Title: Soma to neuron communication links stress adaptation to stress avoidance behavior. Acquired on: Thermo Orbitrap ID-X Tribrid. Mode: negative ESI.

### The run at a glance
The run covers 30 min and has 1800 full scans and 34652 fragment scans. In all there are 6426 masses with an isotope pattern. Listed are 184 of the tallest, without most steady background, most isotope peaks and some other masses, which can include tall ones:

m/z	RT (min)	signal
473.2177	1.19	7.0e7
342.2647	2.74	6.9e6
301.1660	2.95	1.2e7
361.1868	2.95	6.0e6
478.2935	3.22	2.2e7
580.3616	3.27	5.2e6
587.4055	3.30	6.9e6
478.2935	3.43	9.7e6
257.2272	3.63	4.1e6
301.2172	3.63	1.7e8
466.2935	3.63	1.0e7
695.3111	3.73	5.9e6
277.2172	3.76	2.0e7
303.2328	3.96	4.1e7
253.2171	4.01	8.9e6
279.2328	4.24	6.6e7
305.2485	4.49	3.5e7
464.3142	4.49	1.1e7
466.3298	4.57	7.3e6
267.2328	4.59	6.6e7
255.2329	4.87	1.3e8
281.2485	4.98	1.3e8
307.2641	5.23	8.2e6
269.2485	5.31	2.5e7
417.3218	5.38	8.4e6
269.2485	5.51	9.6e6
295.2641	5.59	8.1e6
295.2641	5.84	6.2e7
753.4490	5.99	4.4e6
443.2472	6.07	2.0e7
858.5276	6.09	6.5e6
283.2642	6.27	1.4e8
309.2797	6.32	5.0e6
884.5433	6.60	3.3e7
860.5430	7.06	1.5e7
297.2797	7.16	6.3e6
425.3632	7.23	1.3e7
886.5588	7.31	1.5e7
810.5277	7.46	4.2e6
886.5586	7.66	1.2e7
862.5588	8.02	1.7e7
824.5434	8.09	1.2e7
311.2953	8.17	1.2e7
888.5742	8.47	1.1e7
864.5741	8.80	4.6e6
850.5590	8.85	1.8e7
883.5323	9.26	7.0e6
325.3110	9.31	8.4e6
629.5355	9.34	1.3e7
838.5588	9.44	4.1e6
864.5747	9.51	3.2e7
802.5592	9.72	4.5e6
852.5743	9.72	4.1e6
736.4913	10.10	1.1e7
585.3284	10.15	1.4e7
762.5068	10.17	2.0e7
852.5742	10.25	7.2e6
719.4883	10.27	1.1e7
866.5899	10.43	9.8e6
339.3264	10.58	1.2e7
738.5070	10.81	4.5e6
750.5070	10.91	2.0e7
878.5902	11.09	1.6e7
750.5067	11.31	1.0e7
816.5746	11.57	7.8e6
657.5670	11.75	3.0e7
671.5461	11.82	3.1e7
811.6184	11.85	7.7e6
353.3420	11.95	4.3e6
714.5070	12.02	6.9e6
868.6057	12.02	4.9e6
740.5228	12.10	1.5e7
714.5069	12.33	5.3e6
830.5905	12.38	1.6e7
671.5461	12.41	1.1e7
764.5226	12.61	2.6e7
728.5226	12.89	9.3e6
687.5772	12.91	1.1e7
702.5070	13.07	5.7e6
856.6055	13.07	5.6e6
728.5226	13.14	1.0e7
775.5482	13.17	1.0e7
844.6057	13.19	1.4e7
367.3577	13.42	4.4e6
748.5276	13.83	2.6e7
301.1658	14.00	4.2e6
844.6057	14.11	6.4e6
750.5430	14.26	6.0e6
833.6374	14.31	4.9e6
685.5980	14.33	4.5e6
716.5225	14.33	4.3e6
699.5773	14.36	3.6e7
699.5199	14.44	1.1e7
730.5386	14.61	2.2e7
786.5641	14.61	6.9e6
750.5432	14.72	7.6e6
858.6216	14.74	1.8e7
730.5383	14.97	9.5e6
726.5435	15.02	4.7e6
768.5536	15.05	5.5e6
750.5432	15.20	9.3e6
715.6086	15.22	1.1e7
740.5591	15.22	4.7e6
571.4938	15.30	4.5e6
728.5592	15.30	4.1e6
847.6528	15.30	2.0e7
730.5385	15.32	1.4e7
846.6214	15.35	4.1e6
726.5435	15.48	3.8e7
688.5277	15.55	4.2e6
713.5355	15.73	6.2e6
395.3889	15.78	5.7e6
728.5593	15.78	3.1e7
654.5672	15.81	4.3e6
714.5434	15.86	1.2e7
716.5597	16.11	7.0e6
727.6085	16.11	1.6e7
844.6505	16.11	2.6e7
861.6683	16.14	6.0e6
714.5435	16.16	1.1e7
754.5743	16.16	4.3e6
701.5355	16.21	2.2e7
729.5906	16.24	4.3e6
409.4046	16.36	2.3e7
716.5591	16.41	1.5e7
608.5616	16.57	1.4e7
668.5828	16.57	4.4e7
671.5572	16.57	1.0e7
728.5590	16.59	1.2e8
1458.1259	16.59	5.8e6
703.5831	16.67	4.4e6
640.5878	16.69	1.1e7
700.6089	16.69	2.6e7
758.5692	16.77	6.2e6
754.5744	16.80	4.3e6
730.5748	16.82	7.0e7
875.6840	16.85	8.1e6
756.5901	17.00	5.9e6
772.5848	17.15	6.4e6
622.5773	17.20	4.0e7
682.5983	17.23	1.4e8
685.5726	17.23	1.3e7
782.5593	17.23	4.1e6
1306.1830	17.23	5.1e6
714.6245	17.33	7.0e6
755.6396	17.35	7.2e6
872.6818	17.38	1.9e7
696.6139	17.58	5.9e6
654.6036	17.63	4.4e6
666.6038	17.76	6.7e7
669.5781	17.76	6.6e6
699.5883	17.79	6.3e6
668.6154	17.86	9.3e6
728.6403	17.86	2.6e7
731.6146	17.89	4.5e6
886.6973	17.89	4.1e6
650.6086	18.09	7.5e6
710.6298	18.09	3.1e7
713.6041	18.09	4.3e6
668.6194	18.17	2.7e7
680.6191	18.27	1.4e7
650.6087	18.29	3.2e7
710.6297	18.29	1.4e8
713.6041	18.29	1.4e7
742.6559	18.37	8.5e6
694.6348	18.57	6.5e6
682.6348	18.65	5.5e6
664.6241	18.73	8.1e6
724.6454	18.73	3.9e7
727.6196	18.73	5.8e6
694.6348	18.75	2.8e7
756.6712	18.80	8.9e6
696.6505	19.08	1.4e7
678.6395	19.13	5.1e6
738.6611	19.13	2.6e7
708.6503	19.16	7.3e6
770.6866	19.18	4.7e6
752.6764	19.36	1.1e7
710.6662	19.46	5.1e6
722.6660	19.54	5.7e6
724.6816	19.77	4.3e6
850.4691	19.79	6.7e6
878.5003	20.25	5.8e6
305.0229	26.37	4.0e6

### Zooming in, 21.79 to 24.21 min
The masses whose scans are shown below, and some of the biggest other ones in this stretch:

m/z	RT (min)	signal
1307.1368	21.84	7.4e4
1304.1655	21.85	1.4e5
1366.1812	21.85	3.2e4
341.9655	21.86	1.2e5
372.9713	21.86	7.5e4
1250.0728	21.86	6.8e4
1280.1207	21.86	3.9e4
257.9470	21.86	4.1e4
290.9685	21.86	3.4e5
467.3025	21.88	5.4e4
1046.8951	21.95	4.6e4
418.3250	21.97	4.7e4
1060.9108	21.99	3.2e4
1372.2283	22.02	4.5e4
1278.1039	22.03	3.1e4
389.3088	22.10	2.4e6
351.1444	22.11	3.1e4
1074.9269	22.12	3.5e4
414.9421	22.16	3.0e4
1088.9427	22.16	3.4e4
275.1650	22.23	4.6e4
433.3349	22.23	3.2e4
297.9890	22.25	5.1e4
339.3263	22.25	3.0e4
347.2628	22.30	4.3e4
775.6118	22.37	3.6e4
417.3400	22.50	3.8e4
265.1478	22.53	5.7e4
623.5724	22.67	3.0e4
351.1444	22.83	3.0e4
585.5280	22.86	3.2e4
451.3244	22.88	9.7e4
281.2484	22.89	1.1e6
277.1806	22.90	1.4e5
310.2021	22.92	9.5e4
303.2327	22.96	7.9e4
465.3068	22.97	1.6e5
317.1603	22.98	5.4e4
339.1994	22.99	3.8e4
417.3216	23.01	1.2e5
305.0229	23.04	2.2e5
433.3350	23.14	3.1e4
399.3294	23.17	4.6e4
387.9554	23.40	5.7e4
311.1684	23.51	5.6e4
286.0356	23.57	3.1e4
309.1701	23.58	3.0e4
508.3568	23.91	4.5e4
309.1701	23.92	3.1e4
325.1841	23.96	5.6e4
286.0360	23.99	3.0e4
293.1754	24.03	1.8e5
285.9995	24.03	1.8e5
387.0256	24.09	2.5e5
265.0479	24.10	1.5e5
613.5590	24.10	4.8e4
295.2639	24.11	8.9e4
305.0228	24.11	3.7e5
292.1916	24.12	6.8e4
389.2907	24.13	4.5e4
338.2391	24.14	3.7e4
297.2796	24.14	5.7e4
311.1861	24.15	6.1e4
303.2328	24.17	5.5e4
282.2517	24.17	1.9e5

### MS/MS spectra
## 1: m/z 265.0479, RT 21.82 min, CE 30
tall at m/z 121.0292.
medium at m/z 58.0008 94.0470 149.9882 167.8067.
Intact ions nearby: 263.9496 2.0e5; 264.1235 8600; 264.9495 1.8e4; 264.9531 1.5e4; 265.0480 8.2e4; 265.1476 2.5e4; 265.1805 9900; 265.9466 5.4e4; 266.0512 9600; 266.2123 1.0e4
Candidate ion formulas, none certain: C9H14O7P-, score 0.83. Top candidate: [M-H]- of C9H15O7P.

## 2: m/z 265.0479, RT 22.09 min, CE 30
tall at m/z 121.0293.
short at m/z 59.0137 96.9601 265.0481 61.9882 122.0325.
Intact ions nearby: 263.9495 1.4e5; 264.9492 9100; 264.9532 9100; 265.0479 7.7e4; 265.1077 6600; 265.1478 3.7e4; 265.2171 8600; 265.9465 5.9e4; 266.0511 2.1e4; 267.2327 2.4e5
Tentative composition C14H8F3O2-. This scan alone may not settle the call.
Peaks:
  m/z 59.0137 C2H3O2-
  m/z 121.0293 C7H5O2-
  m/z 265.0481 C14H8F3O2- precursor
Chance of each structure for C14H9F3O2 [M-H]-:
  4-[4-(trifluoromethyl)phenoxy]benzaldehyde, O=Cc1ccc(Oc2ccc(C(F)(F)F)cc2)cc1 0.11
  something else 0.89

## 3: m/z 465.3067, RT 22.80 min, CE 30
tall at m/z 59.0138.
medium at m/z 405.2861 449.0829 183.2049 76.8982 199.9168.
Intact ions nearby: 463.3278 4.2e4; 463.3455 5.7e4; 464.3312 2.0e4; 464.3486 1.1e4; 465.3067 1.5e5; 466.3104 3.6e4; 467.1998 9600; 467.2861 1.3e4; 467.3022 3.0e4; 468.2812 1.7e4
Mass differences fit C2H4O2 to 405.2861. Candidate ion formulas, none certain: C23H45O9-, score 0.53. If C23H45O9-: assigned ions: 405.2861 C21H41O7-, 59.0138 C2H3O2-.

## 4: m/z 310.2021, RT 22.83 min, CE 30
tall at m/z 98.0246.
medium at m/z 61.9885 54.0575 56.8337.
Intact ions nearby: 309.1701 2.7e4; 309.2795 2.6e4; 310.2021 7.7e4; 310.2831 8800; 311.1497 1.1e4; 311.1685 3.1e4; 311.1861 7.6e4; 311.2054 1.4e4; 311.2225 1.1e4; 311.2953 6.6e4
Tentative composition C17H28NO4-. This scan alone may not settle the call.
Peaks:
  m/z 98.0246 C4H4NO2-

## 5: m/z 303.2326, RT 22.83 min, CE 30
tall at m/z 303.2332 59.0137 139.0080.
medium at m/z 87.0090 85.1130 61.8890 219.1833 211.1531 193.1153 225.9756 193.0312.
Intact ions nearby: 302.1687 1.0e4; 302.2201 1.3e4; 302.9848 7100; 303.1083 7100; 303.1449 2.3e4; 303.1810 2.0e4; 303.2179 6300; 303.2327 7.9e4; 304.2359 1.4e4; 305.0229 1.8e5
The ion is C20H31O2-. This scan alone may not settle the call. Some main peaks are unassigned, so the spectrum may be mixed.

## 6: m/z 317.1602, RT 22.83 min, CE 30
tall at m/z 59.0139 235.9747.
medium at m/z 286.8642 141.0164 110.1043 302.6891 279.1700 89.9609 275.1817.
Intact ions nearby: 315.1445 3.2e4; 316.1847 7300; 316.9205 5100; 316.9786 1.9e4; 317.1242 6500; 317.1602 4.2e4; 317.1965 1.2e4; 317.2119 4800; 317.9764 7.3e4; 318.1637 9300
Tentative composition C15H25O7-. This scan alone may not settle the call. Some main peaks are unassigned, so the spectrum may be mixed. The spectrum may be mixed.

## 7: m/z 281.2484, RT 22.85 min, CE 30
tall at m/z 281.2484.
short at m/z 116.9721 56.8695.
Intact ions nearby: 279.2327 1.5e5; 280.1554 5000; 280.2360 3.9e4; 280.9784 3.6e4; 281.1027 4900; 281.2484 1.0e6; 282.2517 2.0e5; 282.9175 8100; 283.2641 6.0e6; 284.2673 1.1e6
Tentative composition C18H33O2-. This scan alone may not settle the call.

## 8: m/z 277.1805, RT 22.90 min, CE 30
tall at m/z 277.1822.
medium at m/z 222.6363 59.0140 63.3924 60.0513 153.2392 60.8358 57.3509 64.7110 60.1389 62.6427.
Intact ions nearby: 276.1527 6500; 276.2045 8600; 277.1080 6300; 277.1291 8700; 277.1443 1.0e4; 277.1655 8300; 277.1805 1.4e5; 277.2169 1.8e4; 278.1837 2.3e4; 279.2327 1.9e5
Tentative composition C17H25O3-. This scan alone may not settle the call.

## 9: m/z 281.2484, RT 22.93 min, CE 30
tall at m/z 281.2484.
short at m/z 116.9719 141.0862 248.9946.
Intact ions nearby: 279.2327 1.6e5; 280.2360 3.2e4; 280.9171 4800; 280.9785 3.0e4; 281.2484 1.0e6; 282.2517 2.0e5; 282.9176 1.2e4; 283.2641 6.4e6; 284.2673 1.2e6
Tentative composition C18H33O2-. This scan alone may not settle the call.

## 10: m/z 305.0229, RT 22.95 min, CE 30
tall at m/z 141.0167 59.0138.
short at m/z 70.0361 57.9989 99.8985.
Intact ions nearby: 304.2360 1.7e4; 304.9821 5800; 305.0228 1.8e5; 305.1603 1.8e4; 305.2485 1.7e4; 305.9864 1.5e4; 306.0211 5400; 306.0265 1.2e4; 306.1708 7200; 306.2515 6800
Likely salt cluster ion: C8H12O8Na3-. This scan alone may not settle the call.

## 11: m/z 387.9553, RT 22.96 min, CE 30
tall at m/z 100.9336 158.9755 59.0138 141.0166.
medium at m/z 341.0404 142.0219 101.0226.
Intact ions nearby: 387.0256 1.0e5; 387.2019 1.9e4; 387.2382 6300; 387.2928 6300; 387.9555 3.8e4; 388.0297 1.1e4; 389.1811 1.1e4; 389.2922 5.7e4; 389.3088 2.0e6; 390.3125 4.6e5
Likely inorganic or metal-containing ion. This scan alone may not settle the call. The spectrum may be mixed.

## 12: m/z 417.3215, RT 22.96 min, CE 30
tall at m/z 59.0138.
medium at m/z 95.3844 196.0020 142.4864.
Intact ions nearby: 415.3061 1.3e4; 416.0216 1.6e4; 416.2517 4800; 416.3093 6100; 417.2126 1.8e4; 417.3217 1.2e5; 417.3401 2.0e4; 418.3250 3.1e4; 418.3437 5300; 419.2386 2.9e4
The ion is C23H45O6-. This scan alone may not settle the call.
Peaks:
  m/z 59.0138 C2H3O2-

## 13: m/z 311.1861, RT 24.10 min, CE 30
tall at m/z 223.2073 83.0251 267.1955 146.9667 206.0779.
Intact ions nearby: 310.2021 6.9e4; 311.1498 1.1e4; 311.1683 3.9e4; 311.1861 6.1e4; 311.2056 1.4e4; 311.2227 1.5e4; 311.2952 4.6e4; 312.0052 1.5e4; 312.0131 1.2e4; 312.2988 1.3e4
Tentative composition C17H27O5-. The spectrum may be mixed.

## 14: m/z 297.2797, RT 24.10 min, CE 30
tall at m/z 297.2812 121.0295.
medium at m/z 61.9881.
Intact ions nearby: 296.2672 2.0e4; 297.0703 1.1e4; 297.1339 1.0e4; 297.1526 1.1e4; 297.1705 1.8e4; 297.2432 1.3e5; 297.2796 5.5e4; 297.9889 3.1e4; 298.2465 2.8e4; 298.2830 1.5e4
Tentative composition C19H37O2-. This scan alone may not settle the call. The spectrum may be mixed.

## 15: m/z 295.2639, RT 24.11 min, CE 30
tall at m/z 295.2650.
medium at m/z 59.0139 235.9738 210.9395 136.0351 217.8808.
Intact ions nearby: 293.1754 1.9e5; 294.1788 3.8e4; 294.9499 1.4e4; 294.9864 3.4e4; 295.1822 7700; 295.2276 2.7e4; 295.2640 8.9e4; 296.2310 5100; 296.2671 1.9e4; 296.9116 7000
Tentative composition C19H35O2-. This scan alone may not settle the call. The spectrum may be mixed.

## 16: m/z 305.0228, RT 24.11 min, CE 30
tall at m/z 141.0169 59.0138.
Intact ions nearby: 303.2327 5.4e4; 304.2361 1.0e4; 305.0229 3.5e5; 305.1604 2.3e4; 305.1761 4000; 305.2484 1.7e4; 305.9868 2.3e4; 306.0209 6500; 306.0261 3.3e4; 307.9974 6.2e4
Likely salt cluster ion: C8H12O8Na3-.

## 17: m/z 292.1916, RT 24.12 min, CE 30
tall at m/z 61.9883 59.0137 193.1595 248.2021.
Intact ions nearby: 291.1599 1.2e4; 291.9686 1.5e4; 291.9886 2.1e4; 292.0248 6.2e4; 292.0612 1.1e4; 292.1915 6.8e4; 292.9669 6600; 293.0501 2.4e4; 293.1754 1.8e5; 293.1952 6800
Tentative composition C17H26NO3-. This ion alone may not settle the call. The spectrum may be mixed.
Peaks:
  m/z 59.0137 C2H3O2-
  m/z 193.1595 C13H21O- (C4H5NO2 lost)
  m/z 248.2021 C16H26NO- (CO2 lost)

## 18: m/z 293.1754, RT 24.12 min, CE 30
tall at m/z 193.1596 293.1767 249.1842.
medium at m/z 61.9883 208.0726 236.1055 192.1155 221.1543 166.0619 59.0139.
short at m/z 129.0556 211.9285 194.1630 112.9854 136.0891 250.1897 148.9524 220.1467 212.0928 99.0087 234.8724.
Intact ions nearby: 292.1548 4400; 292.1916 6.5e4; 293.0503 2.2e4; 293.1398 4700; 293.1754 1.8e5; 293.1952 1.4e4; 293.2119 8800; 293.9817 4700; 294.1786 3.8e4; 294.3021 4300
The ion is C17H25O4-. This scan alone may not settle the call.
Peaks:
  m/z 59.0139 C2H3O2-
  m/z 129.0556 C6H9O3-
  m/z 192.1155 C12H16O2-•
  m/z 193.1596 C13H21O-
  m/z 221.1543 C14H21O2- (C3H4O2 lost)
  m/z 236.1055 C13H16O4-•
  m/z 293.1767 C17H25O4- precursor

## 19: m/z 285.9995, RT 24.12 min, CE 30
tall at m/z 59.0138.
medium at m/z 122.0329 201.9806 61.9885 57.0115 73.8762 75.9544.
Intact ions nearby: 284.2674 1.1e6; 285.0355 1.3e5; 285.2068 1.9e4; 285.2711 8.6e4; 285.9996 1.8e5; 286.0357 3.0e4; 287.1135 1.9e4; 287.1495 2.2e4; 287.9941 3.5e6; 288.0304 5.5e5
Candidate ion formulas, none certain: C7H10Cl2N3O5-, score 0.16; C6H10ClN3O6P-, score 0.15; C5H10N3O7P2-, score 0.11.

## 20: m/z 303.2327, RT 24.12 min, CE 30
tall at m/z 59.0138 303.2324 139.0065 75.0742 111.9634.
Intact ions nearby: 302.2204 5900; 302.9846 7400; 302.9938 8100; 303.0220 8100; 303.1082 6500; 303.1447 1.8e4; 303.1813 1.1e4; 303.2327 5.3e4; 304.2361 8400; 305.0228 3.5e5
The ion is C20H31O2-. This scan alone may not settle the call. The spectrum may be mixed.

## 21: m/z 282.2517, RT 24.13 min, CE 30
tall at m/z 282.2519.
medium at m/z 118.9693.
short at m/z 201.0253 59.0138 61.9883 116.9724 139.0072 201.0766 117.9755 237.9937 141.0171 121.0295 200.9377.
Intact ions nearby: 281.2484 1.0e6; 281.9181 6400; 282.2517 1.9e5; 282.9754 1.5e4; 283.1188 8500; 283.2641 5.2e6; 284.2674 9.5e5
Tentative composition C18H33O2-. The selected precursor is its M+1 isotope peak.

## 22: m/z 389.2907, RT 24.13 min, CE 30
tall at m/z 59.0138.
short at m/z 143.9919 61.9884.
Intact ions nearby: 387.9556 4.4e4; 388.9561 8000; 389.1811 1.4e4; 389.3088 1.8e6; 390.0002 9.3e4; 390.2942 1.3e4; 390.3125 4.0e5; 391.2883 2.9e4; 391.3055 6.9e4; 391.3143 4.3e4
Tentative composition C21H41O6-. The spectrum may be mixed.
Peaks:
  m/z 59.0138 C2H3O2-

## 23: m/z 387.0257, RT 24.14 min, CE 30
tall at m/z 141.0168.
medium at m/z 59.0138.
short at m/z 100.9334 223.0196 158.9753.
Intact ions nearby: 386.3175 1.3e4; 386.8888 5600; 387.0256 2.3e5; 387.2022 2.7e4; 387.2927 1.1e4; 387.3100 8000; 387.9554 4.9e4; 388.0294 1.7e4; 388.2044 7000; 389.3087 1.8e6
Likely salt cluster ion: C10H15O10Na4-.

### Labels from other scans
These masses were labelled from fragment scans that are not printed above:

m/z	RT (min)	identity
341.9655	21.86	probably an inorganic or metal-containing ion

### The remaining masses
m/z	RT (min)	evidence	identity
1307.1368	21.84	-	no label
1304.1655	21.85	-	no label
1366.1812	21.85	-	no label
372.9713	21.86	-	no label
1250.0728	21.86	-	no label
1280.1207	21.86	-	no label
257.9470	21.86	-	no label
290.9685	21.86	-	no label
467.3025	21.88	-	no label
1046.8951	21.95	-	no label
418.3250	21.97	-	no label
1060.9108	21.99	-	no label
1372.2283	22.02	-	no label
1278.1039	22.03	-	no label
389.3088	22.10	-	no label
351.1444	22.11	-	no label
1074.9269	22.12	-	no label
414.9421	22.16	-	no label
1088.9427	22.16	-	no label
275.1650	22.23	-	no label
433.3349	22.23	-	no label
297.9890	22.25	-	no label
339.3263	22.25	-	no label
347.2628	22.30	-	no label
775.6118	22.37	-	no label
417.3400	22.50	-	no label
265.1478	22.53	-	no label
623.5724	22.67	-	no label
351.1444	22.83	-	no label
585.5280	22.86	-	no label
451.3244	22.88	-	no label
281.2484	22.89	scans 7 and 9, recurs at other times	tentatively C18H33O2- (perhaps background, or a peak's tail)
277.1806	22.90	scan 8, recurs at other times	tentatively C17H25O3- (perhaps background, or a peak's tail)
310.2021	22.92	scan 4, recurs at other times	tentatively C17H28NO4- (perhaps background, or a peak's tail)
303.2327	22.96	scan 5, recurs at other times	probably C20H31O2- (the spectrum may be mixed) (perhaps background, or a peak's tail)
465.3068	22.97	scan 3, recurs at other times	no label (perhaps background, or a peak's tail)
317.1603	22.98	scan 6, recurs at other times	tentatively C15H25O7- (the spectrum may be mixed) (perhaps background, or a peak's tail)
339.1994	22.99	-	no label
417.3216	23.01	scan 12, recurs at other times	probably C23H45O6- (perhaps background, or a peak's tail)
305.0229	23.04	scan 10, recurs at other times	probably a salt cluster ion (perhaps background, or a peak's tail)
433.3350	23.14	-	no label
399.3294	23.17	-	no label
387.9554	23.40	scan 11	probably an inorganic or metal-containing ion
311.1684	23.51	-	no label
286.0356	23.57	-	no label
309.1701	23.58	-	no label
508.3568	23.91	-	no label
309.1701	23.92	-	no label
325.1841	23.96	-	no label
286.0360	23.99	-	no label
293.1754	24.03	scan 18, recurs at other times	probably C17H25O4- (perhaps background, or a peak's tail)
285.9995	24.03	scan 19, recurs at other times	no label (perhaps background, or a peak's tail)
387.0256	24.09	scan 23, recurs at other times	probably a salt cluster ion (perhaps background, or a peak's tail)
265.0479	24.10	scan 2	tentatively C14H8F3O2-
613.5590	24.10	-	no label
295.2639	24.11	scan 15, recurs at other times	tentatively C19H35O2- (the spectrum may be mixed) (perhaps background, or a peak's tail)
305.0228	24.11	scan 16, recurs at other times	probably a salt cluster ion (perhaps background, or a peak's tail)
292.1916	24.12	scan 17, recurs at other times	tentatively C17H26NO3- (the spectrum may be mixed) (perhaps background, or a peak's tail)
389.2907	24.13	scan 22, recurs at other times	tentatively C21H41O6- (the spectrum may be mixed) (perhaps background, or a peak's tail)
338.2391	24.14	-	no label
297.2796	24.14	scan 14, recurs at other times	tentatively C19H37O2- (the spectrum may be mixed) (perhaps background, or a peak's tail)
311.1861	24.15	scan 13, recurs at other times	tentatively C17H27O5- (the spectrum may be mixed) (perhaps background, or a peak's tail)
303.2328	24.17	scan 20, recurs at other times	probably C20H31O2- (the spectrum may be mixed) (perhaps background, or a peak's tail)
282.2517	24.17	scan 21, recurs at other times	perhaps an isotope peak of C18H33O2- (perhaps background, or a peak's tail)